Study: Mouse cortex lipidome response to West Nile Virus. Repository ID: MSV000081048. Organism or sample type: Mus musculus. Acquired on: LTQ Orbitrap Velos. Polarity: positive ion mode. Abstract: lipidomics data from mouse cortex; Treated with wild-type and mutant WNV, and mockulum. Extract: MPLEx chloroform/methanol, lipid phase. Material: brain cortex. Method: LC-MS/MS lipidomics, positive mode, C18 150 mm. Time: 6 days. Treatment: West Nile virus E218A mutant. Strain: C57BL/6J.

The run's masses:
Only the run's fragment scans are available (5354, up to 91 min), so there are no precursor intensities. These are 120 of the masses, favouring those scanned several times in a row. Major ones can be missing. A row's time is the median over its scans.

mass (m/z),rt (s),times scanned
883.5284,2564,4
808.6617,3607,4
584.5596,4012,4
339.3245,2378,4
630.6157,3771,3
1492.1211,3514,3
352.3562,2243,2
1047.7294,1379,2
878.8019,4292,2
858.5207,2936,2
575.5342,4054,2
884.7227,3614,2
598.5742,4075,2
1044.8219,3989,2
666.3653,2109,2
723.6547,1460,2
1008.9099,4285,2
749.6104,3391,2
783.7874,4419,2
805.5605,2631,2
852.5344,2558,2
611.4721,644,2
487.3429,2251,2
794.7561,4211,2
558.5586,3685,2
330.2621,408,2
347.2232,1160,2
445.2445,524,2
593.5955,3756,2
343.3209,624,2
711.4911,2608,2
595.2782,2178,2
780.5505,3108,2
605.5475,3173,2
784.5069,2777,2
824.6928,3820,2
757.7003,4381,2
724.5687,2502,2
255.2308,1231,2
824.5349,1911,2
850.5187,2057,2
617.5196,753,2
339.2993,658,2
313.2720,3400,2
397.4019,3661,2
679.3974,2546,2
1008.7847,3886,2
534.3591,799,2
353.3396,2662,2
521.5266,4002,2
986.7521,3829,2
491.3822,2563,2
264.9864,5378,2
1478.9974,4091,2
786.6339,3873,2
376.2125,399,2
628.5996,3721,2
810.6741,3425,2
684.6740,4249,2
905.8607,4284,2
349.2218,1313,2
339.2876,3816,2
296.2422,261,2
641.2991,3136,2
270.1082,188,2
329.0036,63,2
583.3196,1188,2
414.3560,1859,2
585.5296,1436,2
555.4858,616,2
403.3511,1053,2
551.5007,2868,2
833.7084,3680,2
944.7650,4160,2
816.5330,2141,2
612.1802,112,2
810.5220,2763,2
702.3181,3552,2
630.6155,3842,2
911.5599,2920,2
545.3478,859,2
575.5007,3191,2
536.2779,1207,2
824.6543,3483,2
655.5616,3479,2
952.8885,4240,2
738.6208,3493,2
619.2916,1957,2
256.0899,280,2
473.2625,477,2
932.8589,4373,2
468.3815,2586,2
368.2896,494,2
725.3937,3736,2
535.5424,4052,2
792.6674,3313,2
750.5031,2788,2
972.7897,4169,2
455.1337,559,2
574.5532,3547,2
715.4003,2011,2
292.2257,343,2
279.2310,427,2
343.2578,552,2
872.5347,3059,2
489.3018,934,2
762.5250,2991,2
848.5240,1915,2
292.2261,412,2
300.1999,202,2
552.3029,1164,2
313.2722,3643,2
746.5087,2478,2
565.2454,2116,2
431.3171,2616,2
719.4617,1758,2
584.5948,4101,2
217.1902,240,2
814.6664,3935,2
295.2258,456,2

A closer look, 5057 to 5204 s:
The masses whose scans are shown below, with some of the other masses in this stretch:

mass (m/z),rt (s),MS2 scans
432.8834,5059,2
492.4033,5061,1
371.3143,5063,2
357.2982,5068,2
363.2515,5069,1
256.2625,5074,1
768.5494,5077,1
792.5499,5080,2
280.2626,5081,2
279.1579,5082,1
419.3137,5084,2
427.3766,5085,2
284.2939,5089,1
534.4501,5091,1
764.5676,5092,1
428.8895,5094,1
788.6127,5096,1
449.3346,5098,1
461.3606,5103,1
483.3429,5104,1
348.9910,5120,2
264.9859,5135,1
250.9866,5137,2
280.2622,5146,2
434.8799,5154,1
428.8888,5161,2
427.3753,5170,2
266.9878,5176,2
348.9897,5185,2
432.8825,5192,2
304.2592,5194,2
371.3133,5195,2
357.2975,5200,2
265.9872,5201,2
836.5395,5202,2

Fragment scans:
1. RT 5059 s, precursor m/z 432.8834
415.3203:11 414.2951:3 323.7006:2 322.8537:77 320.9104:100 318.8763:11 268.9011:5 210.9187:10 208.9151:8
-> Reads as inorganic or metal-containing ion. A better scan would help confirm this. Confidence 0.78.

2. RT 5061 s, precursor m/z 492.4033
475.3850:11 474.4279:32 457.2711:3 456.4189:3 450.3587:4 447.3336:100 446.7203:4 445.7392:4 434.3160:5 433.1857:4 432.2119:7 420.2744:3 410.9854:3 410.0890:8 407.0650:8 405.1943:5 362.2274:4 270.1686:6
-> Ion formula probably C30H54NO4+.

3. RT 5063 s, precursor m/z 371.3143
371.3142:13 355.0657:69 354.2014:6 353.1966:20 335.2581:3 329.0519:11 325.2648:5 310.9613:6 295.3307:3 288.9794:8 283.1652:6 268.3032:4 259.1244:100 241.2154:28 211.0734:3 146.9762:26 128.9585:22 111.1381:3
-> Ion formula C22H43O4+; adduct and structure open. A better scan would help confirm this. Much of the strong signal is not assigned to this ion.

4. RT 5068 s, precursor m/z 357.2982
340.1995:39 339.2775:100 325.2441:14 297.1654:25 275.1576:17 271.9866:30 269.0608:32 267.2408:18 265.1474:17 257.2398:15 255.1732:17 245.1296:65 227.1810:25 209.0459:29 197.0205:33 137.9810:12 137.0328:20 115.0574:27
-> Ion formula probably C21H41O4+. Much of the strong signal is not assigned to this ion.

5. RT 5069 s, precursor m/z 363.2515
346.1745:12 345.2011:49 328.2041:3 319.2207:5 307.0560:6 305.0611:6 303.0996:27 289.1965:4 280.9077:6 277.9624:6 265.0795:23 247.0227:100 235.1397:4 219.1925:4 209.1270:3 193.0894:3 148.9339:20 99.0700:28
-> Ion formula probably C22H35O4+. A better scan would help confirm this. Much of the strong signal is not assigned to this ion.

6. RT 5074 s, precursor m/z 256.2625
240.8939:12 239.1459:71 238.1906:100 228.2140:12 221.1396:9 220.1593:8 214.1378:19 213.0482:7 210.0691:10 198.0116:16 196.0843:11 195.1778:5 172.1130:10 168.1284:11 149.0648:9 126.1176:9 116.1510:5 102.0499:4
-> Ion formula probably C16H34NO+. Much of the strong signal is not assigned to this ion.

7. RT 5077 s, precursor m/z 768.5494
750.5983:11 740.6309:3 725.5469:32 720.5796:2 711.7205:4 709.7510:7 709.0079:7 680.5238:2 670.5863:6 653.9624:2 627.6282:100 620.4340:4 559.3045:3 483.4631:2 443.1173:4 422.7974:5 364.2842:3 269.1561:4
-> Precursor loses HNCO to 725.5469. Ion formula probably C43H79NO8P+.

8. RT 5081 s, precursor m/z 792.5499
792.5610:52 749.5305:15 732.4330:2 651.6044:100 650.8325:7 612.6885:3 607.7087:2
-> Ion formula C45H79NO8P+; adduct and structure open. A better scan would help confirm this. Much of the strong signal is not assigned to this ion.

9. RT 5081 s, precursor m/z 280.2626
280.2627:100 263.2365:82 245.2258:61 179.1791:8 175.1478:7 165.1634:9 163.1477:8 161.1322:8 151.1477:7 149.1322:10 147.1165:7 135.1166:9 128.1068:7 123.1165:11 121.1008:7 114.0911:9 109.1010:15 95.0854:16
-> Precursor loses NH3 to 263.2365, H2O + NH3 to 245.2258. Ion C18H34NO+, likely [M+H]+ of C18H33NO; structure open. Confidence 0.88.

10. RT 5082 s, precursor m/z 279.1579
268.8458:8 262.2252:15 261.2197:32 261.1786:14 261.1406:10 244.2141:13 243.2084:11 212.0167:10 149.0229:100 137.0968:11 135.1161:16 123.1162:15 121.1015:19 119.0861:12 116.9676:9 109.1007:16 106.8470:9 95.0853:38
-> Ion C16H23O4+, likely [M+H]+ of C16H22O4; structure open. Confidence 0.82.
Structure candidates for C16H22O4 [M+H]+, most likely first: 0.10 Dibutyl phthalate, CCCCOC(=O)c1ccccc1C(=O)OCCCC | 0.03 Diisobutyl phthalate, CC(C)COC(=O)c1ccccc1C(=O)OCC(C)C | 0.87 not listed

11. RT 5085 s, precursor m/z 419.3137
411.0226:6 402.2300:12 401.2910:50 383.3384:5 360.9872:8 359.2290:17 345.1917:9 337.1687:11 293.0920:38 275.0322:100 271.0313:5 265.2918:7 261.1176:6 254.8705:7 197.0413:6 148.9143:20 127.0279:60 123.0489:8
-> Ion formula probably C26H43O4+. A better scan would help confirm this. Much of the strong signal is not assigned to this ion.

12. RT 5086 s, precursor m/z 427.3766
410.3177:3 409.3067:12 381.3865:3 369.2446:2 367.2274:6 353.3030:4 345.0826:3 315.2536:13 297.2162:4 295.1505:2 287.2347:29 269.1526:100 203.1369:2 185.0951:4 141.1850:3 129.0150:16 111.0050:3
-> Ion formula C26H51O4+; adduct and structure open. A better scan would help confirm this. Much of the strong signal is not assigned to this ion.

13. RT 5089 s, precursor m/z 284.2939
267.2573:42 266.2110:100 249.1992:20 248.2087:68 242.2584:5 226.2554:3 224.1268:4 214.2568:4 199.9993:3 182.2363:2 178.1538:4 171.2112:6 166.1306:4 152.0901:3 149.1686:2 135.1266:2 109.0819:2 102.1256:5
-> Ion formula probably C18H38NO+.

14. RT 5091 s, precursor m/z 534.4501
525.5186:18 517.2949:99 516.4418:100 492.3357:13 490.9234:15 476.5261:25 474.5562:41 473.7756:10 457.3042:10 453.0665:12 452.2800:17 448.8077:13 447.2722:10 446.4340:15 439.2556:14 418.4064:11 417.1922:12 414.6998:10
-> Precursor loses H2O to 516.4418. Ion formula probably C33H60NO4+.

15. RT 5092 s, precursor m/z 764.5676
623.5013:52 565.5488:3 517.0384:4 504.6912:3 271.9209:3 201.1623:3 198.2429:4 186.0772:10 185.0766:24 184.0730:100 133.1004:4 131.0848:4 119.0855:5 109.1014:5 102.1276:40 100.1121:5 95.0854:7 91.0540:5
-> By mass alone: 109.1014 C8H13+, 102.1276 C6H16N+, 100.1121 C6H14N+, 95.0854 C7H11+, 91.0540 C7H7+. No confident formula. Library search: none.

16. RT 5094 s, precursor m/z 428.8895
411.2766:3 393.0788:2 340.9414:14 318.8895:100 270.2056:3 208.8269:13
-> Ion formula probably C9H16Cl6O4P+. A better scan would help confirm this.

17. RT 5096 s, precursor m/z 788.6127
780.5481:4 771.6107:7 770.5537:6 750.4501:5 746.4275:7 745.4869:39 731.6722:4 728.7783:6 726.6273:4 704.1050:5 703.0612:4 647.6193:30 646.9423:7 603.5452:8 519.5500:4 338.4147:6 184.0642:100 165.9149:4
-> Likely the lipid PC 36:1 (C44H86NO8P, [M+H]+). Confidence 0.73.

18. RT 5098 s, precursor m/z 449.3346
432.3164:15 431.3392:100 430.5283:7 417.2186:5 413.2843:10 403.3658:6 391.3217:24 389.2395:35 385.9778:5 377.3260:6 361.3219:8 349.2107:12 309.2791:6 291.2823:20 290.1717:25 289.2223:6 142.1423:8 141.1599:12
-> Ion formula probably C26H45N2O4+. A better scan would help confirm this.

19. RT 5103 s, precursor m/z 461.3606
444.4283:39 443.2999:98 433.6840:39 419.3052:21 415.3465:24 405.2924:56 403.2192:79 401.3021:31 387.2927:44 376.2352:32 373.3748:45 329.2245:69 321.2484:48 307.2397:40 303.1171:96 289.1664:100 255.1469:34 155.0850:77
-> Ion formula probably C29H49O4+. A better scan would help confirm this. Much of the strong signal is not assigned to this ion.

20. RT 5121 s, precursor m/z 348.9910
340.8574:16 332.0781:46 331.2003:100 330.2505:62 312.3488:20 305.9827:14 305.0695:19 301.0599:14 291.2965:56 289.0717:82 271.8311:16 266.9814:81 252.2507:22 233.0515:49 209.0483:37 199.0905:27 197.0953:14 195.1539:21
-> No confident formula. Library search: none.

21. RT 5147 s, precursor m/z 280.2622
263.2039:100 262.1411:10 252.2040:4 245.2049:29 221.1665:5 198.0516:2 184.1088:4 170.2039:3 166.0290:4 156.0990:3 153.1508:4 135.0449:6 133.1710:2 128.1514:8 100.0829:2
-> Ion formula C18H34NO+; adduct and structure open. A better scan would help confirm this. Much of the strong signal is not assigned to this ion.

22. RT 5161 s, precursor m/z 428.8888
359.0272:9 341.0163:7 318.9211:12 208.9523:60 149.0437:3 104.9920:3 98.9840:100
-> Likely Tris(1,3-dichloro-2-propyl) phosphate, O=P(OC(CCl)CCl)(OC(CCl)CCl)OC(CCl)CCl or a close isomer (C9H15Cl6O4P, [M+H]+). Confidence 0.77.
Structure candidates for C9H15Cl6O4P [M+H]+, most likely first: 0.49 Tris(1,3-dichloro-2-propyl) phosphate, O=P(OC(CCl)CCl)(OC(CCl)CCl)OC(CCl)CCl | 0.51 not listed

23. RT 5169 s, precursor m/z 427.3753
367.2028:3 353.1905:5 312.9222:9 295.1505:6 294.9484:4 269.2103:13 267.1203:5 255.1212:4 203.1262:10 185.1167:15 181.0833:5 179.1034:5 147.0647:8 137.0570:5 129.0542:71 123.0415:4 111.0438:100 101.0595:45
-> Ion C26H51O4+, likely [M+H]+ of C26H50O4; structure open. Confidence 0.96.
Structure candidates for C26H50O4 [M+H]+, most likely first: 0.21 bis(8-methylnonyl) hexanedioate, CC(C)CCCCCCCOC(=O)CCCCC(=O)OCCCCCCCC(C)C | 0.08 didecyl hexanedioate, CCCCCCCCCCOC(=O)CCCCC(=O)OCCCCCCCCCC | 0.03 bis(5-methyl-2-propan-2-ylhexyl) hexanedioate, CC(C)CCC(COC(=O)CCCCC(=O)OCC(CCC(C)C)C(C)C)C(C)C | 0.68 not listed

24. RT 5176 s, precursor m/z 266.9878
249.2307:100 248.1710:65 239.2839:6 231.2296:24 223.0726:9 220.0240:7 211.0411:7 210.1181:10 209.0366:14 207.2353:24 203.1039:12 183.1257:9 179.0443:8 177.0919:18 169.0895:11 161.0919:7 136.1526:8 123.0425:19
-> Reads as inorganic or metal-containing ion. A better scan would help confirm this. Confidence 0.78.

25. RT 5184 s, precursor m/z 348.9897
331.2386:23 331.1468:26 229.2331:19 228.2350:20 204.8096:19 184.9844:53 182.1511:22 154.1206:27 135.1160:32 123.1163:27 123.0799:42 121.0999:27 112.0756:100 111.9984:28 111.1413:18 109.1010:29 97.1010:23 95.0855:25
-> By mass alone: 135.1160 C10H15+, 123.1163 C9H15+, 123.0799 C8H11O+, 112.0756 C6H10NO+, 109.1010 C8H13+. No confident formula. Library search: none.

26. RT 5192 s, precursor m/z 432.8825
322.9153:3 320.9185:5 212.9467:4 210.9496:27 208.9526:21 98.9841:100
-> Reads as inorganic or metal-containing ion. Confidence 0.80.

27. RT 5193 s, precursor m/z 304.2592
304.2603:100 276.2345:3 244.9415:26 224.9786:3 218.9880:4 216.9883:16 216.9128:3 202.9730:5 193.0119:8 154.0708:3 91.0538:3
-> Ion formula C18H35NNaO+; adduct and structure open. Another ion of the same compound would help confirm this.

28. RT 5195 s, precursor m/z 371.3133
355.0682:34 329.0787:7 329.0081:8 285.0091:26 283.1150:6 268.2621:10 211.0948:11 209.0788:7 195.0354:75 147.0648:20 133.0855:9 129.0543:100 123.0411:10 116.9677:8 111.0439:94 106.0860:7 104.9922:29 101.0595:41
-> Ion C22H43O4+, likely [M+H]+ of C22H42O4; structure open. Confidence 0.96.

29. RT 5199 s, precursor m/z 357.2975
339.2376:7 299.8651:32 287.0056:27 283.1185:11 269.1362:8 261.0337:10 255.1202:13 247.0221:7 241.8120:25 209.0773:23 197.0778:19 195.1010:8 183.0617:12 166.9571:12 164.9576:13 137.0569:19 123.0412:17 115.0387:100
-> Ion C21H41O4+, likely [M+H]+ of C21H40O4; structure open.

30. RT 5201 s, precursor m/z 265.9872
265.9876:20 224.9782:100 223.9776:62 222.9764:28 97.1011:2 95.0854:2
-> Reads as inorganic or metal-containing ion. Confidence 0.80.

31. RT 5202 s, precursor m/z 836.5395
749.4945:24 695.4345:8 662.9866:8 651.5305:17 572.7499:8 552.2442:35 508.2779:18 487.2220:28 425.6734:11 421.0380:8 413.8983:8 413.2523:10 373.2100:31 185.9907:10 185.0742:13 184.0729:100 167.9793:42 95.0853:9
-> Ion formula probably C46H79NO10P+.

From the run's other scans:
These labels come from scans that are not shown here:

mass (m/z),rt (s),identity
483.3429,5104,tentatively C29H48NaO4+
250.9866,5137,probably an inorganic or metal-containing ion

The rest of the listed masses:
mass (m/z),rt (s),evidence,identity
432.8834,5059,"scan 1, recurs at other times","probably an inorganic or metal-containing ion (perhaps background, or a peak's tail)"
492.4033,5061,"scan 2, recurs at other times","tentatively C30H54NO4+ (perhaps background, or a peak's tail)"
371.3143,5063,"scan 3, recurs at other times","probably C22H43O4+ (the spectrum may be mixed) (perhaps background, or a peak's tail)"
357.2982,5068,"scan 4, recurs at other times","tentatively C21H41O4+ (the spectrum may be mixed) (perhaps background, or a peak's tail)"
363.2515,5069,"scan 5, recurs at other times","tentatively C22H35O4+ (the spectrum may be mixed) (perhaps background, or a peak's tail)"
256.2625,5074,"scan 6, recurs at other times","tentatively C16H34NO+ (the spectrum may be mixed) (perhaps background, or a peak's tail)"
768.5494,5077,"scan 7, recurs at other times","tentatively C43H79NO8P+ (perhaps background, or a peak's tail)"
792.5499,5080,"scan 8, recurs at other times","probably C45H79NO8P+ (the spectrum may be mixed) (perhaps background, or a peak's tail)"
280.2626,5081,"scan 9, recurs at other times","probably C18H33NO [M+H]+ (perhaps background, or a peak's tail)"
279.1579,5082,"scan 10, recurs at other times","probably C16H22O4 [M+H]+ (perhaps background, or a peak's tail)"
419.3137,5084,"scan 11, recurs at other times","tentatively C26H43O4+ (the spectrum may be mixed) (perhaps background, or a peak's tail)"
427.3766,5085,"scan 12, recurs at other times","probably C26H51O4+ (the spectrum may be mixed) (perhaps background, or a peak's tail)"
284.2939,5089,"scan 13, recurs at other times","tentatively C18H38NO+ (perhaps background, or a peak's tail)"
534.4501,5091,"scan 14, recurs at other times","tentatively C33H60NO4+ (perhaps background, or a peak's tail)"
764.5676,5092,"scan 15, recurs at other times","no label (perhaps background, or a peak's tail)"
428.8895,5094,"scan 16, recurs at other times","tentatively C9H16Cl6O4P+ (perhaps background, or a peak's tail)"
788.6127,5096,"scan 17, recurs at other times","likely PC 36:1, C44H86NO8P [M+H]+ (perhaps background, or a peak's tail)"
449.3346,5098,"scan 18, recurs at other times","tentatively C26H45N2O4+ (perhaps background, or a peak's tail)"
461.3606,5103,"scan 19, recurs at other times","tentatively C29H49O4+ (the spectrum may be mixed) (perhaps background, or a peak's tail)"
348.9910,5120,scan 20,no label
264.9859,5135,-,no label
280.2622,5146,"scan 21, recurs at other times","probably C18H34NO+ (the spectrum may be mixed) (perhaps background, or a peak's tail)"
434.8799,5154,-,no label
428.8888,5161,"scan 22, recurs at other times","likely Tris(1,3-dichloro-2-propyl) phosphate or an isomer, C9H15Cl6O4P [M+H]+, usually a lab contaminant (perhaps background, or a peak's tail)"
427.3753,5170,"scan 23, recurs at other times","probably C26H50O4 [M+H]+ (perhaps background, or a peak's tail)"
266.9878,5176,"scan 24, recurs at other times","probably an inorganic or metal-containing ion (perhaps background, or a peak's tail)"
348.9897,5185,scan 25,no label
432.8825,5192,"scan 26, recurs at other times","probably an inorganic or metal-containing ion (perhaps background, or a peak's tail)"
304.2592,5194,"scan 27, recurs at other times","probably C18H35NNaO+ (perhaps background, or a peak's tail)"
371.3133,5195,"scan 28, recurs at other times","probably C22H42O4 [M+H]+ (perhaps background, or a peak's tail)"
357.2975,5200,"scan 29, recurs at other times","probably C21H40O4 [M+H]+ (perhaps background, or a peak's tail)"
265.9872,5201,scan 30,probably an inorganic or metal-containing ion
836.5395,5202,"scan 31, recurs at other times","tentatively C46H79NO10P+ (perhaps background, or a peak's tail)"